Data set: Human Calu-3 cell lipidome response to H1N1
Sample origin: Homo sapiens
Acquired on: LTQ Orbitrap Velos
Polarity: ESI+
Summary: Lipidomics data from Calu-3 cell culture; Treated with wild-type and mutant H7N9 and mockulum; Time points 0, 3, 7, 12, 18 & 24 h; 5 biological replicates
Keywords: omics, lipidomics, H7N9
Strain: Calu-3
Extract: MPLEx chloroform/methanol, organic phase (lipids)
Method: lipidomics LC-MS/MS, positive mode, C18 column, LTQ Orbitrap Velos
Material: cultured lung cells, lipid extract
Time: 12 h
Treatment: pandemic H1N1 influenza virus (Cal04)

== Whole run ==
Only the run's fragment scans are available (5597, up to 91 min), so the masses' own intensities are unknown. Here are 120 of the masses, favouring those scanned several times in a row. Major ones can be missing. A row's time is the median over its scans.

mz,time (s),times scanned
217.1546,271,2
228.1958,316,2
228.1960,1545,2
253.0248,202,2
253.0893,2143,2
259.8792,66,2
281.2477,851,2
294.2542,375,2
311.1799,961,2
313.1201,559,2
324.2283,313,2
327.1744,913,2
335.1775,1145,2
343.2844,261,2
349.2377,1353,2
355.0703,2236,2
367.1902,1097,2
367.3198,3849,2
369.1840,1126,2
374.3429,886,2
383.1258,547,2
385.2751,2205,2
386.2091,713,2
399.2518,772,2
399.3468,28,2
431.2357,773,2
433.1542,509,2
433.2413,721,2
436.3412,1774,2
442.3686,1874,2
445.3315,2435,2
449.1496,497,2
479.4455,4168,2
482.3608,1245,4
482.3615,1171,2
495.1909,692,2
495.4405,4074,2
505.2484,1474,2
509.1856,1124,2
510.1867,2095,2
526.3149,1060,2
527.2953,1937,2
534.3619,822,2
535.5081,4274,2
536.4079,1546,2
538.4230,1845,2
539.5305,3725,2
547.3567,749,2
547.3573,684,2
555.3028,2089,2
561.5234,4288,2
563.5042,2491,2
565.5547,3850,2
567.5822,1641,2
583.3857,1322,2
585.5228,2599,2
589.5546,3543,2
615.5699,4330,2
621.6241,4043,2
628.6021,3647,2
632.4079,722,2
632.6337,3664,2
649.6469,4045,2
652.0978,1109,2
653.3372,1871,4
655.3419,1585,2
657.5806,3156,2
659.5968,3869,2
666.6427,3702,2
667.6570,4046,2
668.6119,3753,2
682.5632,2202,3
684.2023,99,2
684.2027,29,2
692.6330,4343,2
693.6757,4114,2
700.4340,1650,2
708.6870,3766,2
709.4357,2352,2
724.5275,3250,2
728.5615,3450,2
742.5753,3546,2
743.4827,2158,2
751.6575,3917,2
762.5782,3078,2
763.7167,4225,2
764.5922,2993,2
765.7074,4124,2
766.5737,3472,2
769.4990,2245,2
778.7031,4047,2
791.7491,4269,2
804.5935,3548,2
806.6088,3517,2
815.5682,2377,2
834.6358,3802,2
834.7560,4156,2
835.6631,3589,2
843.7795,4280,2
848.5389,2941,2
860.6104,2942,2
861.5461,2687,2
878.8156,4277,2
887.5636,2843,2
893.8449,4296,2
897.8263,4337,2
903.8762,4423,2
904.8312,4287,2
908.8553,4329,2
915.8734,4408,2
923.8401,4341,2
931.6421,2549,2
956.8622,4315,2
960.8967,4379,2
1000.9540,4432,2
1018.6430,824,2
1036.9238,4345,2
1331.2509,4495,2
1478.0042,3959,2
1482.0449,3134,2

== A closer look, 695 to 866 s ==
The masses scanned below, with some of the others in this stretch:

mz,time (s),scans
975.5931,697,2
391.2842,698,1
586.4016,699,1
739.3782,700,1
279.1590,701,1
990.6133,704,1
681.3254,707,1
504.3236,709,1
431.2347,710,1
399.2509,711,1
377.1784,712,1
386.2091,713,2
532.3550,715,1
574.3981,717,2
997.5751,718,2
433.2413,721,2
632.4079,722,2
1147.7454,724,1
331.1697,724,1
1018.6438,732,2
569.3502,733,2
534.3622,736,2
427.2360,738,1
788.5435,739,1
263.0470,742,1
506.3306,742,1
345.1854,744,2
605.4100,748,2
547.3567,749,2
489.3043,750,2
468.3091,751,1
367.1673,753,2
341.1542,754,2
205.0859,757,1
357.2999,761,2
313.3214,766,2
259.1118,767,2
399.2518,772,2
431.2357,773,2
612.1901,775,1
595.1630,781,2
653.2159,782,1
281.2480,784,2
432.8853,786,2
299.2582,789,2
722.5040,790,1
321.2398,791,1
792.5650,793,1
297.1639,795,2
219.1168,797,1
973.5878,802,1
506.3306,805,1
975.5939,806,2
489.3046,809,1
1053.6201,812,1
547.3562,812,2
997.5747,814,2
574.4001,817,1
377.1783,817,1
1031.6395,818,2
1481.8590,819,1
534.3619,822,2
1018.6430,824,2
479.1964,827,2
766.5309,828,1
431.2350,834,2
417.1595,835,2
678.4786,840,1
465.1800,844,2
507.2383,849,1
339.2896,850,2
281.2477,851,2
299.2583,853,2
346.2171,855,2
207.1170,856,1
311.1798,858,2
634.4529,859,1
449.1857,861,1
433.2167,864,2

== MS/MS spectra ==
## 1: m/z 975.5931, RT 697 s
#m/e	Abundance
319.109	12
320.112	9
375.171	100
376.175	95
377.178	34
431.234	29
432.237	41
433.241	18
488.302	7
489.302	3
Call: Ion formula probably C58H87O8P2+. What was isolated is the M+2 isotope of that ion.

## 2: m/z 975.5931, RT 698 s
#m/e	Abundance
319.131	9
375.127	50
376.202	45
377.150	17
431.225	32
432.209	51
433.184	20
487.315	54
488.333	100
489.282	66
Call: Ion formula probably C58H87O8P2+. What was isolated is the M+2 isotope of that ion.

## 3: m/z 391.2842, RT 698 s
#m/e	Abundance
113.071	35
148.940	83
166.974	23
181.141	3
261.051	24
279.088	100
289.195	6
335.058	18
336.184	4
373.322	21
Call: Ion formula probably C24H39O4+. This scan alone may not settle the call. Much of the strong signal is not assigned to this ion.

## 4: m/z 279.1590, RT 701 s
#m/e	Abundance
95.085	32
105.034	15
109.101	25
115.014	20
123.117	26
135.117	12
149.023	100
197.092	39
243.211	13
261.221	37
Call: Likely formula C16H22O4 ([M+H]+, ion C16H23O4+). Likely class: Benzene and substituted derivatives.
Peaks: m/z 149.023 C8H5O3+; m/z 135.117 C10H15+; m/z 123.117 C9H15+; m/z 109.101 C8H13+; m/z 105.034 C7H5O+; m/z 95.085 C7H11+

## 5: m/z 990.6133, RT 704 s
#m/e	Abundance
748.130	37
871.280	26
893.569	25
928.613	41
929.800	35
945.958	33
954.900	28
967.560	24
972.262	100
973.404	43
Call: Ion formula probably C58H90NO8P2+. This ion alone may not settle the call. Much of the strong signal is not assigned to this ion.

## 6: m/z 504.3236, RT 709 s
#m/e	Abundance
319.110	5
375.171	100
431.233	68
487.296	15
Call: Ion formula probably C29H47NO4P+.
Structure candidates for C29H43O4P [M+NH4]+, most likely first: CC(C)(C)c1cc2c(c(C(C)(C)C)c1)OP(=O)(O)Oc1c(cc(C(C)(C)C)cc1C(C)(C)C)C2 (38%); not listed (62%)
Peaks: m/z 487.296 C29H44O4P+; m/z 431.233 C25H36O4P+; m/z 375.171 C21H28O4P+; m/z 319.110 C17H20O4P+

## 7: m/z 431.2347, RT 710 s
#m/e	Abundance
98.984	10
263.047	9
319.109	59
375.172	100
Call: Precursor loses C4H8 to 375.172. Ranked ion formulas (unconfirmed): C25H36O4P+ 0.30.

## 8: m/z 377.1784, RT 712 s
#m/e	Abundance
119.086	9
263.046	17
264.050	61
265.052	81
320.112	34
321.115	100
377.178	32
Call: Precursor loses C4H8 to 321.115. Fragments with one fitting formula: 119.086 C9H11+.

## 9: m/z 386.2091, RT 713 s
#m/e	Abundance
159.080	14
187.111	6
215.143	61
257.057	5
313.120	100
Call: Ranked ion formulas (unconfirmed): C19H33NO5P+ 0.78; C24H29NNaO2+ 0.08. The first would be C19H32NO5P as [M+H]+. If C19H33NO5P+: peaks explained: 313.120 C15H22O5P+, 257.057 C11H14O5P+, 215.143 C15H19O+, 187.111 C13H15O+, 159.080 C11H11O+.

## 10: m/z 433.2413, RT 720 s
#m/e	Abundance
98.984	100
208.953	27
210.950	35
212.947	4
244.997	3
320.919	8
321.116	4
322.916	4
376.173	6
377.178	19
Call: Ion formula probably C28H34ClN2+. This scan alone may not settle the call. Much of the strong signal is not assigned to this ion.

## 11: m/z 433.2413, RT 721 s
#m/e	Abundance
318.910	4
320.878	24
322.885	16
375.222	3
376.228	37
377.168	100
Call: Ion formula probably C28H34ClN2+. This scan alone may not settle the call. Much of the strong signal is not assigned to this ion.

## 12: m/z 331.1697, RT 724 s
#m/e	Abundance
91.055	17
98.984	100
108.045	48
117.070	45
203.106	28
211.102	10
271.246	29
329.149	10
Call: Fragments with one fitting formula: 117.070 C9H9+, 108.045 C6H6NO+, 91.055 C7H7+. Commonly read as 91.055 (benzyl or tropylium), though other structures fit.

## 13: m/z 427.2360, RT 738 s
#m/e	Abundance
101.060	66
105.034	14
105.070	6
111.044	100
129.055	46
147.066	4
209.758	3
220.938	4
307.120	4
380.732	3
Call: Fragments with one fitting formula: 105.070 C8H9+, 101.060 C5H9O2+. Ranked ion formulas (unconfirmed): C19H41O6P2+ 0.21.

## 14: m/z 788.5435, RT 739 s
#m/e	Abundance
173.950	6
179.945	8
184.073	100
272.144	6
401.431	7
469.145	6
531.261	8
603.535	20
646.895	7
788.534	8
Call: Ion formula probably C42H79NO10P+. Likely class: Glycerophospholipids.
Peaks: m/z 603.535 C39H71O4+; m/z 272.144 C20H18N+; m/z 184.073 C5H15NO4P+

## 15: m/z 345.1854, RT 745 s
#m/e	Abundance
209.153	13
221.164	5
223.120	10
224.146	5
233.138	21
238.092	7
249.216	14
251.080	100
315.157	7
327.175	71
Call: Ion formula probably C24H25O2+. This scan alone may not settle the call.

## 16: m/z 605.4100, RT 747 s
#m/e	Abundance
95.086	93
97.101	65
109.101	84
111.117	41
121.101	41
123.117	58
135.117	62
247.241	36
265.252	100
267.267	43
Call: Fragments with one fitting formula: 135.117 C10H15+, 123.117 C9H15+, 121.101 C9H13+, 111.117 C8H15+, 109.101 C8H13+, 97.101 C7H13+, 95.086 C7H11+. Ranked ion formulas (unconfirmed): C32H61O8S+ 0.12.

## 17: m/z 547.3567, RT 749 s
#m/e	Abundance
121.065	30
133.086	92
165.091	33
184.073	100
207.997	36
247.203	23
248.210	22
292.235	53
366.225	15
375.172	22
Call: Fragments with one fitting formula: 133.086 C6H13O3+, 121.065 C8H9O+. Commonly read as 133.086 (polyethylene glycol unit), though other structures fit. Ranked ion formulas (unconfirmed): C31H51N2O4S+ 0.10.

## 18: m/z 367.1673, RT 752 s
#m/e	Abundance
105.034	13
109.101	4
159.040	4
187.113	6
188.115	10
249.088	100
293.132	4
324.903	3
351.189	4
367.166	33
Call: Ion formula probably C24H24NaO2+. This ion alone may not settle the call.
Peaks: m/z 367.166 C24H24NaO2+ precursor; m/z 249.088 C15H14NaO2+; m/z 187.113 C13H15O+; m/z 105.034 C7H5O+

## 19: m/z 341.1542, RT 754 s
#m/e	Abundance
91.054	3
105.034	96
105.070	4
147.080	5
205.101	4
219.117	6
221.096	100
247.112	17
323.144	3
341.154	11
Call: Ion formula probably C24H21O2+.
Peaks: m/z 341.154 C24H21O2+ precursor; m/z 247.112 C18H15O+; m/z 221.096 C16H13O+; m/z 219.117 C17H15+; m/z 205.101 C16H13+; m/z 147.080 C10H11O+; m/z 105.070 C8H9+; m/z 105.034 C7H5O+

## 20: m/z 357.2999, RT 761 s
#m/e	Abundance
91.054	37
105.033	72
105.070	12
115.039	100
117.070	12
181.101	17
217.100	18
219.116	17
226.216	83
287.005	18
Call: Ion formula probably C21H41O4+. Likely class: Fatty Acyls.
Peaks: m/z 117.070 C9H9+; m/z 115.039 C5H7O3+; m/z 105.070 C8H9+; m/z 105.033 C7H5O+; m/z 91.054 C7H7+

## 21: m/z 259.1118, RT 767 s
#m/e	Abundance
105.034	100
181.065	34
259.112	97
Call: Ion formula C19H15O+; adduct and structure open. Likely class: Benzene and substituted derivatives.
Peaks: m/z 259.112 C19H15O+ precursor; m/z 181.065 C13H9O+; m/z 105.034 C7H5O+

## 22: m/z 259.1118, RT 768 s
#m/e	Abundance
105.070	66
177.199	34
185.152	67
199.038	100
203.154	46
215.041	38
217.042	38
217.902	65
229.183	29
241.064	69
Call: Ion formula C19H15O+; adduct and structure open. This scan alone may not settle the call. Much of the strong signal is not assigned to this ion.

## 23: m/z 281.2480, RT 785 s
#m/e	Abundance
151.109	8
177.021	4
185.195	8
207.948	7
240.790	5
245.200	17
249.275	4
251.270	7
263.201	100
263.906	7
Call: Ion formula C18H33O2+; adduct and structure open. This scan alone may not settle the call. Much of the strong signal is not assigned to this ion.

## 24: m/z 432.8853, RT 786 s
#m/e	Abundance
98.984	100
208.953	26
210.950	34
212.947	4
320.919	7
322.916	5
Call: Likely inorganic or metal-containing ion.

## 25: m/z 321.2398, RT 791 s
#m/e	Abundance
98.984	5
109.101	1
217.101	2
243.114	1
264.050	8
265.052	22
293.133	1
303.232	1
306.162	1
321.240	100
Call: Ion formula probably C18H34NaO3+. This spectrum alone may not be enough to confirm it.

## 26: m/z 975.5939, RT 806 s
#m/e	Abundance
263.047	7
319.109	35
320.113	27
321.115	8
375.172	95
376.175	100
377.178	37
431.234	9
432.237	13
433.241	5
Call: Ion formula probably C58H87O8P2+. What was isolated is the M+2 isotope of that ion.

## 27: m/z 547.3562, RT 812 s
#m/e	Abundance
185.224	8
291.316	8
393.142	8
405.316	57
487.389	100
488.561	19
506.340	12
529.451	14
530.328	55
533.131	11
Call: Precursor loses NH3 to 530.328. Ranked ion formulas (unconfirmed): C31H51N2O4S+ 0.54. If C31H51N2O4S+: fragments: 530.328 C31H48NO4S+, 487.389 C30H51N2O3+.

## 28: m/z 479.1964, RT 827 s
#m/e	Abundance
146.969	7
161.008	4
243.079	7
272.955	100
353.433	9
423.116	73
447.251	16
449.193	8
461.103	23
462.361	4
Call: Ion formula probably C21H37O8P2+. This scan alone may not settle the call. Much of the strong signal is not assigned to this ion.

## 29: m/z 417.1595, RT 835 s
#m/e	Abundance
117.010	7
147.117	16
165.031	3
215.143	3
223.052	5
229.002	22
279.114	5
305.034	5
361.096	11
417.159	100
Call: Tentatively CC(C)(C)c1ccc(OP2OCC3(COP(O)OC3)CO2)c(C(C)(C)C)c1 or a related isomer (C19H30O6P2, [M+H]+).
Structure candidates for C19H30O6P2 [M+H]+, most likely first: CC(C)(C)c1ccc(OP2OCC3(COP(O)OC3)CO2)c(C(C)(C)C)c1 (35%); not listed (65%)
Peaks: m/z 417.159 C19H31O6P2+ precursor; m/z 361.096 C15H23O6P2+; m/z 305.034 C11H15O6P2+; m/z 279.114 C15H20O3P+; m/z 229.002 C5H11O6P2+; m/z 223.052 C11H12O3P+; m/z 215.143 C15H19O+; m/z 147.117 C11H15+

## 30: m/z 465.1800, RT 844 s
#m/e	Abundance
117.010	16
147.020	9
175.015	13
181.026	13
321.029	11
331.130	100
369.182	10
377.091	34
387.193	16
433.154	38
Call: Precursor loses CH4O to 433.154. Ranked ion formulas (unconfirmed): C20H35O8P2+ 0.60. The first would be C20H34O8P2 as [M+H]+. If C20H35O8P2+: fragment formulas: 433.154 C19H31O7P2+, 377.091 C15H23O7P2+, 369.182 C19H30O5P+, 321.029 C11H15O7P2+, 181.026 C5H10O5P+, 175.015 C6H8O4P+, 147.020 C5H8O3P+.

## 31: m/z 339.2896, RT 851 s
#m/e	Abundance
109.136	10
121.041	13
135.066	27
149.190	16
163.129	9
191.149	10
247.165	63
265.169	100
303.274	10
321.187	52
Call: Ion formula C21H39O3+; adduct and structure open. This scan alone may not settle the call. Much of the strong signal is not assigned to this ion.

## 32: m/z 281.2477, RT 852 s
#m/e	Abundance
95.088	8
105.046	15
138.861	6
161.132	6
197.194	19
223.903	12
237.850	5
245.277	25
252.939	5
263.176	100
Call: Ion formula C18H33O2+; adduct and structure open. This scan alone may not settle the call.

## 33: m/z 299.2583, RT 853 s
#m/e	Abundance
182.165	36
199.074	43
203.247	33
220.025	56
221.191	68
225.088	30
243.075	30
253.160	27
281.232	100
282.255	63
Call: Ion formula probably C18H35O3+. Much of the strong signal is not assigned to this ion.

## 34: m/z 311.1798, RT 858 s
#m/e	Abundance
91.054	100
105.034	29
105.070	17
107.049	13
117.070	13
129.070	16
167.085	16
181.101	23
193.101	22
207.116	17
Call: Ion formula probably C24H23+.
Peaks: m/z 207.116 C16H15+; m/z 193.101 C15H13+; m/z 181.101 C14H13+; m/z 167.085 C13H11+; m/z 129.070 C10H9+; m/z 117.070 C9H9+; m/z 105.070 C8H9+; m/z 91.054 C7H7+

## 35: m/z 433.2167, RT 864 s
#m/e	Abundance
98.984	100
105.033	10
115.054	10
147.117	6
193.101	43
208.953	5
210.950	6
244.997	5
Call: Fragments with one fitting formula: 147.117 C11H15+, 115.054 C9H7+.

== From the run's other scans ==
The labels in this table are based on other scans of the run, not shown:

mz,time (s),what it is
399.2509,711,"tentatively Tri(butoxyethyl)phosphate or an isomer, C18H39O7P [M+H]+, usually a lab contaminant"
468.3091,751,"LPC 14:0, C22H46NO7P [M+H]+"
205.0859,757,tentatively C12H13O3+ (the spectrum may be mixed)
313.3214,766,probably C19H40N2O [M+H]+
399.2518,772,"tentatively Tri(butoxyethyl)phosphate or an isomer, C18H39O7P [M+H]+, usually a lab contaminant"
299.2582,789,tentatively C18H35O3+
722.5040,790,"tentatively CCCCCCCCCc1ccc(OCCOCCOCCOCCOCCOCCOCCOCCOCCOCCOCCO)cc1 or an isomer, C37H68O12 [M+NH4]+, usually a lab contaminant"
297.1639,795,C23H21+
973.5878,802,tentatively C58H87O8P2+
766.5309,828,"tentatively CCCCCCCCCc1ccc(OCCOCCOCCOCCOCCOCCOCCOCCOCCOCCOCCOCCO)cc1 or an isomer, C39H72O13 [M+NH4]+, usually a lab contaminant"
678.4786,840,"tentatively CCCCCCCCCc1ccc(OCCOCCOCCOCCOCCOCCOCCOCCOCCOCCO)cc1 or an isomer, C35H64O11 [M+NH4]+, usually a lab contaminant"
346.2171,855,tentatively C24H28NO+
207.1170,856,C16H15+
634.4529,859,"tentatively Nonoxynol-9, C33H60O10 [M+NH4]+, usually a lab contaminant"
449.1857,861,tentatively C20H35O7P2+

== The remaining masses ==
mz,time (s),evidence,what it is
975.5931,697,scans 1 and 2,perhaps an isotope peak of C58H87O8P2+
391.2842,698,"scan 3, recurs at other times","tentatively C24H39O4+ (the spectrum may be mixed) (perhaps background, or a peak's tail)"
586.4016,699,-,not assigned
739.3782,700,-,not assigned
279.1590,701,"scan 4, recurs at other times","probably C16H22O4 [M+H]+ (perhaps background, or a peak's tail)"
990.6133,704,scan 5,tentatively C58H90NO8P2+ (the spectrum may be mixed)
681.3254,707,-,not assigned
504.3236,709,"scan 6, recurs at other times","tentatively C29H47NO4P+ (perhaps background, or a peak's tail)"
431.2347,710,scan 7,not assigned
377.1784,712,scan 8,not assigned
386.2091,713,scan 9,not assigned
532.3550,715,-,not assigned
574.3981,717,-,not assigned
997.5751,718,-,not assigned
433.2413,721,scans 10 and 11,tentatively C28H34ClN2+ (the spectrum may be mixed)
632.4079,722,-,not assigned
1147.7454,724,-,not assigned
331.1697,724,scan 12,not assigned
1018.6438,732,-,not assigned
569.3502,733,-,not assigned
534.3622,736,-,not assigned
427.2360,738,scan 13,not assigned
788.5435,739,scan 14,tentatively C42H79NO10P+
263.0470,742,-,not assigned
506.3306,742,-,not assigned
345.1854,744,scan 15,tentatively C24H25O2+
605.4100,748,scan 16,not assigned
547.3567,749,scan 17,not assigned
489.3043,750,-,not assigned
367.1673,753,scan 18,tentatively C24H24NaO2+
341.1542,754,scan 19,tentatively C24H21O2+
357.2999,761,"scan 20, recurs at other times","tentatively C21H41O4+ (perhaps background, or a peak's tail)"
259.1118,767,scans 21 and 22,C19H15O+
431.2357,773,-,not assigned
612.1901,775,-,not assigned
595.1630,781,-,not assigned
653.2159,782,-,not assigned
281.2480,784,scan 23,probably C18H33O2+ (the spectrum may be mixed)
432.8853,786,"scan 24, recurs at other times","probably an inorganic or metal-containing ion (perhaps background, or a peak's tail)"
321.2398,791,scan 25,tentatively C18H34NaO3+
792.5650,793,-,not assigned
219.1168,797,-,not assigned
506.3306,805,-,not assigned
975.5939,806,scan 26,perhaps an isotope peak of C58H87O8P2+
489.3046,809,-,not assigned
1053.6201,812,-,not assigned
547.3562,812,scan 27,not assigned
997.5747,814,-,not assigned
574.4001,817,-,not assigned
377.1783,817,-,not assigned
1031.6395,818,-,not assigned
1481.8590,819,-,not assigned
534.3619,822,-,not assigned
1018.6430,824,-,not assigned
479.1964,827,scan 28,tentatively C21H37O8P2+ (the spectrum may be mixed)
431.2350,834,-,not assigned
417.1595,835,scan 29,"tentatively CC(C)(C)c1ccc(OP2OCC3(COP(O)OC3)CO2)c(C(C)(C)C)c1 or an isomer, C19H30O6P2 [M+H]+, usually a lab contaminant"
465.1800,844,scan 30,not assigned
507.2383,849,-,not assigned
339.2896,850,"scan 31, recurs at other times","probably C21H39O3+ (the spectrum may be mixed) (perhaps background, or a peak's tail)"
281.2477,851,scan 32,probably C18H33O2+
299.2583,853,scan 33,tentatively C18H35O3+ (the spectrum may be mixed)
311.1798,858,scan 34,tentatively C24H23+
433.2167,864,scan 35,not assigned